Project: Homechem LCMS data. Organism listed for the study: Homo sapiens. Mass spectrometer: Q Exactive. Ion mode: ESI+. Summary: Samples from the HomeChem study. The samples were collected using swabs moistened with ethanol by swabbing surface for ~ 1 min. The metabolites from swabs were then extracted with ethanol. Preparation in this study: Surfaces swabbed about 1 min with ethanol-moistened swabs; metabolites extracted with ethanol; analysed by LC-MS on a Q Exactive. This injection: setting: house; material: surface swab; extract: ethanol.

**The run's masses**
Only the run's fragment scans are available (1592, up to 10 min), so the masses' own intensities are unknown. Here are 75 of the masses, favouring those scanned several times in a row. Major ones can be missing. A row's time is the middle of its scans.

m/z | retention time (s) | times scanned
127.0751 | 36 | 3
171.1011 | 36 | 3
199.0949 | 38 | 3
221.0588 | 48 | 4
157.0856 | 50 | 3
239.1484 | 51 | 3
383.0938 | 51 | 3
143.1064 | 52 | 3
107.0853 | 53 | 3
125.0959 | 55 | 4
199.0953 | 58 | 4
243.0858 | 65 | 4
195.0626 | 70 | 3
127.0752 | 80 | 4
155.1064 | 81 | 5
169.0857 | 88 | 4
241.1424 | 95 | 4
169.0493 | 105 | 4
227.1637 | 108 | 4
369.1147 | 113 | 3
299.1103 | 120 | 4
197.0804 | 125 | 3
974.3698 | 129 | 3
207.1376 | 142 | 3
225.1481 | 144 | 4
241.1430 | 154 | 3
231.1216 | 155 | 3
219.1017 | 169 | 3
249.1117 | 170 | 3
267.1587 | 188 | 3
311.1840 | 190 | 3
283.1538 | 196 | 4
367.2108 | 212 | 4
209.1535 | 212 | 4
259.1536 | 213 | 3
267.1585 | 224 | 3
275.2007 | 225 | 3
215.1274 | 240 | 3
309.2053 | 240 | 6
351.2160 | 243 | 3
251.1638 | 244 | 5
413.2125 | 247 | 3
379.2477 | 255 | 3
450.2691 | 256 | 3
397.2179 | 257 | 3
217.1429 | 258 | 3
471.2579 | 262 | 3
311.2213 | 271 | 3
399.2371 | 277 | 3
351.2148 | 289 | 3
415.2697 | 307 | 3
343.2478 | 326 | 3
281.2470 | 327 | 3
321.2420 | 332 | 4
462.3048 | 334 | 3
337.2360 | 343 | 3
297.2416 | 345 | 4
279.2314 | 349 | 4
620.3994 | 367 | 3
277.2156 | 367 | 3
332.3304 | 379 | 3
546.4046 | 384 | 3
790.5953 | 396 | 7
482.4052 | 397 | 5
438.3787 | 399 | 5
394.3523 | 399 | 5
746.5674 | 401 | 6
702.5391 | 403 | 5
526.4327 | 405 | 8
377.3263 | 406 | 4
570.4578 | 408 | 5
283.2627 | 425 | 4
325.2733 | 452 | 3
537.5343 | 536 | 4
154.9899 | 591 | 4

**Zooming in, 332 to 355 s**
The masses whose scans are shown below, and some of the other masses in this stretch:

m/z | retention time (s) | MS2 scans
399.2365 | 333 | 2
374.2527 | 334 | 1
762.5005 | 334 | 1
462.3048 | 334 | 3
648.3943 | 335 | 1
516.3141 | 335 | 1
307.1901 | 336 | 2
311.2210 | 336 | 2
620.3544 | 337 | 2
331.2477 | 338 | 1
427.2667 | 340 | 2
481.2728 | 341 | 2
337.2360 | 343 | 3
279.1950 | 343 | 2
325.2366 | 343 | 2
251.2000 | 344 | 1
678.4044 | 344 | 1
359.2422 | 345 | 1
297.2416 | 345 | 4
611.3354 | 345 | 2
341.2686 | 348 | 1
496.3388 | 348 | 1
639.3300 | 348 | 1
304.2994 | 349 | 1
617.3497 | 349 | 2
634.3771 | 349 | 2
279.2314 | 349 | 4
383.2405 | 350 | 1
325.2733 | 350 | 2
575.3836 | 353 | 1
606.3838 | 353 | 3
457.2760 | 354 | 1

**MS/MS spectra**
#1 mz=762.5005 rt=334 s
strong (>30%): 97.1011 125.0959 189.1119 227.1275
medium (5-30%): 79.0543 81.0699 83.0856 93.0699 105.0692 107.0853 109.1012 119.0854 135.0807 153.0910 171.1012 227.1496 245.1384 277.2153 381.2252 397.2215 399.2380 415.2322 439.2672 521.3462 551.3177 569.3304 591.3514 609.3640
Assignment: C39H72NO13+; most likely C39H68O13 as [M+NH4]+. No structure assigned.
Annotated peaks:
439.2672 C24H39O7+
415.2322 C21H35O8+
399.2380 C21H35O7+
397.2215 C21H33O7+
381.2252 C21H33O6+
277.2153 C18H29O2+
245.1384 C12H21O5+
227.1275 C12H19O4+
189.1119 C9H17O4+
171.1012 C9H15O3+
153.0910 C9H13O2+
119.0854 C9H11+
109.1012 C8H13+
107.0853 C8H11+
105.0692 C8H9+
97.1011 C7H13+
93.0699 C7H9+
83.0856 C6H11+
81.0699 C6H9+
79.0543 C6H7+

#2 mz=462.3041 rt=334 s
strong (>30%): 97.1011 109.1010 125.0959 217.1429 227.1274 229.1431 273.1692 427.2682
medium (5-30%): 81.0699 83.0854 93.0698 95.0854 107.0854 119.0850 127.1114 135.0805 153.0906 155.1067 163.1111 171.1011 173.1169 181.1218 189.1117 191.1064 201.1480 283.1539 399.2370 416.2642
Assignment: C23H44NO8+; most likely C23H40O8 as [M+NH4]+. No structure assigned.
Annotated peaks:
427.2682 C23H39O7+
416.2642 C21H38NO7+
399.2370 C21H35O7+
273.1692 C14H25O5+
229.1431 C12H21O4+
227.1274 C12H19O4+
217.1429 C11H21O4+
201.1480 C11H21O3+
191.1064 C12H15O2+
189.1117 C9H17O4+
181.1218 C11H17O2+
173.1169 C9H17O3+
171.1011 C9H15O3+
163.1111 C11H15O+
155.1067 C9H15O2+
153.0906 C9H13O2+
127.1114 C8H15O+
119.0850 C9H11+
109.1010 C8H13+
107.0854 C8H11+
97.1011 C7H13+
95.0854 C7H11+
93.0698 C7H9+
83.0854 C6H11+
81.0699 C6H9+

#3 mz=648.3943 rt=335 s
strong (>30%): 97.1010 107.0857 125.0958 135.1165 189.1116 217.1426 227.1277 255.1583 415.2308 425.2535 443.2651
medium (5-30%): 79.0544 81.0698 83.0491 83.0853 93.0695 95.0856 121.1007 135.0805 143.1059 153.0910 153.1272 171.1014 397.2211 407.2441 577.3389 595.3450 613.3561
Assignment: Tentative composition C32H58NO12+.
Annotated peaks:
613.3561 C32H53O11+
595.3450 C32H51O10+
577.3389 C32H49O9+
443.2651 C23H39O8+
425.2535 C23H37O7+
415.2308 C21H35O8+
397.2211 C21H33O7+
255.1583 C14H23O4+
227.1277 C12H19O4+
217.1426 C11H21O4+
189.1116 C9H17O4+
171.1014 C9H15O3+
153.1272 C10H17O+
153.0910 C9H13O2+
143.1059 C8H15O2+
135.1165 C10H15+
107.0857 C8H11+
97.1010 C7H13+
95.0856 C7H11+
93.0695 C7H9+
83.0853 C6H11+
83.0491 C5H7O+
81.0698 C6H9+
79.0544 C6H7+

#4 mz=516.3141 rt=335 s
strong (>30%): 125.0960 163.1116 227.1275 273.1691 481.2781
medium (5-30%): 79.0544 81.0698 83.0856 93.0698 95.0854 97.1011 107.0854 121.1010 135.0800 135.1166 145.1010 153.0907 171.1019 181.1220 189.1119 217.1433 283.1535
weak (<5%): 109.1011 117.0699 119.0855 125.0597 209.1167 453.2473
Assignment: Candidate ion formulas, none certain: C26H46NO9+, score 0.34. Losses from the precursor: H2O + NH3 to 481.2781. By mass alone: 171.1019 C9H15O3+, 163.1116 C11H15O+, 145.1010 C11H13+, 135.1166 C10H15+, 107.0854 C8H11+, 97.1011 C7H13+, 95.0854 C7H11+, 93.0698 C7H9+, 83.0856 C6H11+, 81.0698 C6H9+, 79.0544 C6H7+.

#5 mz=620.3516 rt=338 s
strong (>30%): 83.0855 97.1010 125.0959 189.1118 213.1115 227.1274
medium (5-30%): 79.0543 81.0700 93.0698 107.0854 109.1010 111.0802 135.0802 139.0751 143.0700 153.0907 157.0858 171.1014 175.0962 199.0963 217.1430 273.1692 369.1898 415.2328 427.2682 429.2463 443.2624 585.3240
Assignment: By mass alone: 157.0858 C8H13O3+, 109.1010 C8H13+, 107.0854 C8H11+, 97.1010 C7H13+, 93.0698 C7H9+, 83.0855 C6H11+, 81.0700 C6H9+, 79.0543 C6H7+.

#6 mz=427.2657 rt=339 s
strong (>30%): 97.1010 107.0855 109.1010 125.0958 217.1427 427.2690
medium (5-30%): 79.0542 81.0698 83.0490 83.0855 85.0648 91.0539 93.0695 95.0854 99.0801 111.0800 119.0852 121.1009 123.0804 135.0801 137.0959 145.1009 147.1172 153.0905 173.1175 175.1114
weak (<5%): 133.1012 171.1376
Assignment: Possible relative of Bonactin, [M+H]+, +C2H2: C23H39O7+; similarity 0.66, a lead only. Candidate ion formulas, none certain: C21H40NaO7+, score 0.18. By mass alone: 173.1175 C9H17O3+, 147.1172 C11H15+, 145.1009 C11H13+, 119.0852 C9H11+, 109.1010 C8H13+, 107.0855 C8H11+, 97.1010 C7H13+, 95.0854 C7H11+, 93.0695 C7H9+, 91.0539 C7H7+, 85.0648 C5H9O+, 83.0855 C6H11+, 81.0698 C6H9+, 79.0542 C6H7+.

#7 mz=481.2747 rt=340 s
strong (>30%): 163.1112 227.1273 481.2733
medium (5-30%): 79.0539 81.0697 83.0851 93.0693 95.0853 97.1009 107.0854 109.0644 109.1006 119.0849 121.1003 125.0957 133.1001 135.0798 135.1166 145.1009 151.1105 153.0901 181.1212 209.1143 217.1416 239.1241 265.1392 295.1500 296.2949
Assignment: C24H42NaO8+; most likely C24H42O8 as [M+Na]+. No structure assigned. Another ion of the same compound would help confirm this.
Annotated peaks:
481.2733 C24H42NaO8+ precursor
295.1500 C14H24NaO5+
265.1392 C13H22NaO4+
239.1241 C11H20NaO4+
227.1273 C12H19O4+
209.1143 C10H18NaO3+
181.1212 C11H17O2+
163.1112 C11H15O+
153.0901 C9H13O2+
145.1009 C11H13+
135.1166 C10H15+
133.1001 C10H13+
119.0849 C9H11+
109.1006 C8H13+
109.0644 C7H9O+
107.0854 C8H11+
97.1009 C7H13+
95.0853 C7H11+
93.0693 C7H9+
83.0851 C6H11+
81.0697 C6H9+
79.0539 C6H7+

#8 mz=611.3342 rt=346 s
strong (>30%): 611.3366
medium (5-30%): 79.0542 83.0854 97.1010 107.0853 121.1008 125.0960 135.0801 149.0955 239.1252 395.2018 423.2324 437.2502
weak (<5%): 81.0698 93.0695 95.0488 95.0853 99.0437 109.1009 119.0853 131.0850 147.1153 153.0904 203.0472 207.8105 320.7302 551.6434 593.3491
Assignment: By mass alone: 131.0850 C10H11+, 119.0853 C9H11+, 109.1009 C8H13+, 107.0853 C8H11+, 97.1010 C7H13+, 95.0853 C7H11+, 93.0695 C7H9+, 83.0854 C6H11+, 81.0698 C6H9+, 79.0542 C6H7+.

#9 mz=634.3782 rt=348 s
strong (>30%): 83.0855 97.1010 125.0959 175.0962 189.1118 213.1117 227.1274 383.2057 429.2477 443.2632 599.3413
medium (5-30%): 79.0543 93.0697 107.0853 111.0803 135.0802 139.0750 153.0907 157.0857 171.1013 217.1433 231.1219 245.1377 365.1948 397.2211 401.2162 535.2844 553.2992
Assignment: C31H56NO12+; most likely C31H52O12 as [M+NH4]+. No structure assigned.
Annotated peaks:
599.3413 C31H51O11+
553.2992 C29H45O10+
443.2632 C23H39O8+
429.2477 C22H37O8+
401.2162 C20H33O8+
397.2211 C21H33O7+
383.2057 C20H31O7+
245.1377 C12H21O5+
231.1219 C11H19O5+
227.1274 C12H19O4+
217.1433 C11H21O4+
213.1117 C11H17O4+
189.1118 C9H17O4+
175.0962 C8H15O4+
171.1013 C9H15O3+
157.0857 C8H13O3+
153.0907 C9H13O2+
139.0750 C8H11O2+
111.0803 C7H11O+
107.0853 C8H11+
97.1010 C7H13+
93.0697 C7H9+
83.0855 C6H11+
79.0543 C6H7+

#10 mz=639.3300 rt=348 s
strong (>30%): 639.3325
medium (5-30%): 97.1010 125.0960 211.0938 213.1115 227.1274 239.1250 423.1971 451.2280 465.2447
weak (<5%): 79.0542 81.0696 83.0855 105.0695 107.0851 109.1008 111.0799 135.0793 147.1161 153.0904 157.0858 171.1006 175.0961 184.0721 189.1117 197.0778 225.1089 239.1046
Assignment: Appears at about the same time as scan 9, and together they fit one molecule, C31H52O12, as [M+NH4]+ there and [M+Na]+ here. So this ion is probably C31H52NaO12+.
Annotated peaks:
639.3325 C31H52NaO12+ precursor
465.2447 C23H38NaO8+
451.2280 C22H36NaO8+
423.1971 C20H32NaO8+
239.1250 C11H20NaO4+
239.1046 C14H16NaO2+
227.1274 C12H19O4+
225.1089 C10H18NaO4+
213.1115 C11H17O4+
211.0938 C9H16NaO4+
197.0778 C8H14NaO4+
189.1117 C9H17O4+
175.0961 C8H15O4+
171.1006 C9H15O3+
157.0858 C8H13O3+
153.0904 C9H13O2+
147.1161 C11H15+
111.0799 C7H11O+
109.1008 C8H13+
107.0851 C8H11+
105.0695 C8H9+
97.1010 C7H13+
83.0855 C6H11+
81.0696 C6H9+
79.0542 C6H7+

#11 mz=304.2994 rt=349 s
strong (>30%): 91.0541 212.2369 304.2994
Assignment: Benzododecinium, CCCCCCCCCCCC[N+](C)(C)Cc1ccccc1 or a close isomer (C21H38N, [M]+). Class: Benzene and substituted derivatives.
Annotated peaks:
304.2994 C21H38N+ precursor
212.2369 C14H30N+
91.0541 C7H7+

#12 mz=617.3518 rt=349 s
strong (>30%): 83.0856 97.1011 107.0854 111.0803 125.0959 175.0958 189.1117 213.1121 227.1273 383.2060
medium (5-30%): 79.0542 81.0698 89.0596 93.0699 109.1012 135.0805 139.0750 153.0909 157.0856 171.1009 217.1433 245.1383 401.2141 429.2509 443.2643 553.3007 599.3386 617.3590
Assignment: Elutes with scan 9, and the two masses fit one molecule, C31H52O12, as [M+NH4]+ there and [M+H]+ here. That would make the ion C31H53O12+.
Annotated peaks:
617.3590 C31H53O12+ precursor
599.3386 C31H51O11+
553.3007 C29H45O10+
443.2643 C23H39O8+
401.2141 C20H33O8+
383.2060 C20H31O7+
245.1383 C12H21O5+
227.1273 C12H19O4+
217.1433 C11H21O4+
213.1121 C11H17O4+
189.1117 C9H17O4+
175.0958 C8H15O4+
171.1009 C9H15O3+
157.0856 C8H13O3+
153.0909 C9H13O2+
139.0750 C8H11O2+
111.0803 C7H11O+
109.1012 C8H13+
107.0854 C8H11+
97.1011 C7H13+
93.0699 C7H9+
89.0596 C4H9O2+
83.0856 C6H11+
81.0698 C6H9+
79.0542 C6H7+

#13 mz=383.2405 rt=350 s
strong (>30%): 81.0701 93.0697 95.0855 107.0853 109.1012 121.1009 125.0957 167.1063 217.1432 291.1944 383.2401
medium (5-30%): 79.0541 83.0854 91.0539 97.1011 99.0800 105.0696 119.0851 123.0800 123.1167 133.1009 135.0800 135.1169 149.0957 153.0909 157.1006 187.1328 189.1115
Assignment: Tentative composition C21H35O6+. Another ion of the same compound would help confirm this.
Annotated peaks:
383.2401 C21H35O6+ precursor
291.1944 C18H27O3+
217.1432 C11H21O4+
189.1115 C9H17O4+
187.1328 C10H19O3+
167.1063 C10H15O2+
157.1006 C12H13+
153.0909 C9H13O2+
149.0957 C10H13O+
135.1169 C10H15+
133.1009 C10H13+
123.1167 C9H15+
119.0851 C9H11+
109.1012 C8H13+
107.0853 C8H11+
105.0696 C8H9+
99.0800 C6H11O+
97.1011 C7H13+
95.0855 C7H11+
93.0697 C7H9+
91.0539 C7H7+
83.0854 C6H11+
81.0701 C6H9+
79.0541 C6H7+

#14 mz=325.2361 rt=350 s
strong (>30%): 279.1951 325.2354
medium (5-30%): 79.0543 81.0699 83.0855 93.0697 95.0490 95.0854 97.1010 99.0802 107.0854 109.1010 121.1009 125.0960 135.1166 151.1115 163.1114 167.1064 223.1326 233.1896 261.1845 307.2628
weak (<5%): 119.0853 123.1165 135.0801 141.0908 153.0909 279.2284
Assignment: A weak lead: FA 17:3;O2 ethyl ester, C19H32O4, [M+H]+.
Annotated peaks:
325.2354 C19H33O4+ precursor
279.1951 C17H27O3+
261.1845 C17H25O2+
233.1896 C16H25O+
223.1326 C13H19O3+
167.1064 C10H15O2+
163.1114 C11H15O+
153.0909 C9H13O2+
151.1115 C10H15O+
141.0908 C8H13O2+
135.1166 C10H15+
123.1165 C9H15+
119.0853 C9H11+
109.1010 C8H13+
107.0854 C8H11+
99.0802 C6H11O+
97.1010 C7H13+
95.0854 C7H11+
95.0490 C6H7O+
93.0697 C7H9+
83.0855 C6H11+
81.0699 C6H9+
79.0543 C6H7+

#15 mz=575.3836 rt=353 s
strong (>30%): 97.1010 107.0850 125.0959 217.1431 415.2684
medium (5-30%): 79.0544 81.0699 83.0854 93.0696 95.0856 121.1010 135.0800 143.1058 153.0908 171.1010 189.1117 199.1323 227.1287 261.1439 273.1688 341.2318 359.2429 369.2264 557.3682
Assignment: By mass alone: 107.0850 C8H11+, 97.1010 C7H13+, 95.0856 C7H11+, 93.0696 C7H9+, 83.0854 C6H11+, 81.0699 C6H9+, 79.0544 C6H7+.

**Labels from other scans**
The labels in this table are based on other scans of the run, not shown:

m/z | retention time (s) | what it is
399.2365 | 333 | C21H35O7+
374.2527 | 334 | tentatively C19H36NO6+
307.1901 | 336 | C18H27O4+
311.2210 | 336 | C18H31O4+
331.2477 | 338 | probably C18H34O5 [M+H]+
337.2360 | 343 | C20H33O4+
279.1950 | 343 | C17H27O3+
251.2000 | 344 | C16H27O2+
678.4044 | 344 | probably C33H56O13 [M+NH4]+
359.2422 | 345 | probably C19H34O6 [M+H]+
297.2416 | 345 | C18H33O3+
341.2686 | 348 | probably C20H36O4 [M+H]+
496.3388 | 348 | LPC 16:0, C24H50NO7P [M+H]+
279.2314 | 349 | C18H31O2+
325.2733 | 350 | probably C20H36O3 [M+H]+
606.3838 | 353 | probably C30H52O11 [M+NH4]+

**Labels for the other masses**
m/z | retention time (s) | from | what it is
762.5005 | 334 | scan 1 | probably C39H68O13 [M+NH4]+
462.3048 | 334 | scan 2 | probably C23H40O8 [M+NH4]+
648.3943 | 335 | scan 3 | tentatively C32H58NO12+
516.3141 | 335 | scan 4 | unknown
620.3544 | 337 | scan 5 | unknown
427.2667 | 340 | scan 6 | unknown
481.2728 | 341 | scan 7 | probably C24H42O8 [M+Na]+
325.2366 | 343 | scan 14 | tentatively FA 17:3;O2 ethyl ester, C19H32O4 [M+H]+
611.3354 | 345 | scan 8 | unknown
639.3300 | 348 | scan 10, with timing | probably [M+Na]+ of the molecule that gives 634.3771 (C31H52O12)
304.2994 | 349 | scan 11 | Benzododecinium or an isomer, C21H38N [M]+, usually a lab contaminant
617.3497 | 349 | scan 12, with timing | probably [M+H]+ of the molecule that gives 634.3771 (C31H52O12)
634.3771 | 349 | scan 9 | probably C31H52O12 [M+NH4]+
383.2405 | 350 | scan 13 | tentatively C21H35O6+
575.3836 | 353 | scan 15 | unknown
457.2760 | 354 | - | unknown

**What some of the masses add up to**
- At 349 s, 3 masses probably come from one molecule, C31H52O12: 634.3771 [M+NH4]+, 617.3497 [M+H]+ and 639.3300 [M+Na]+.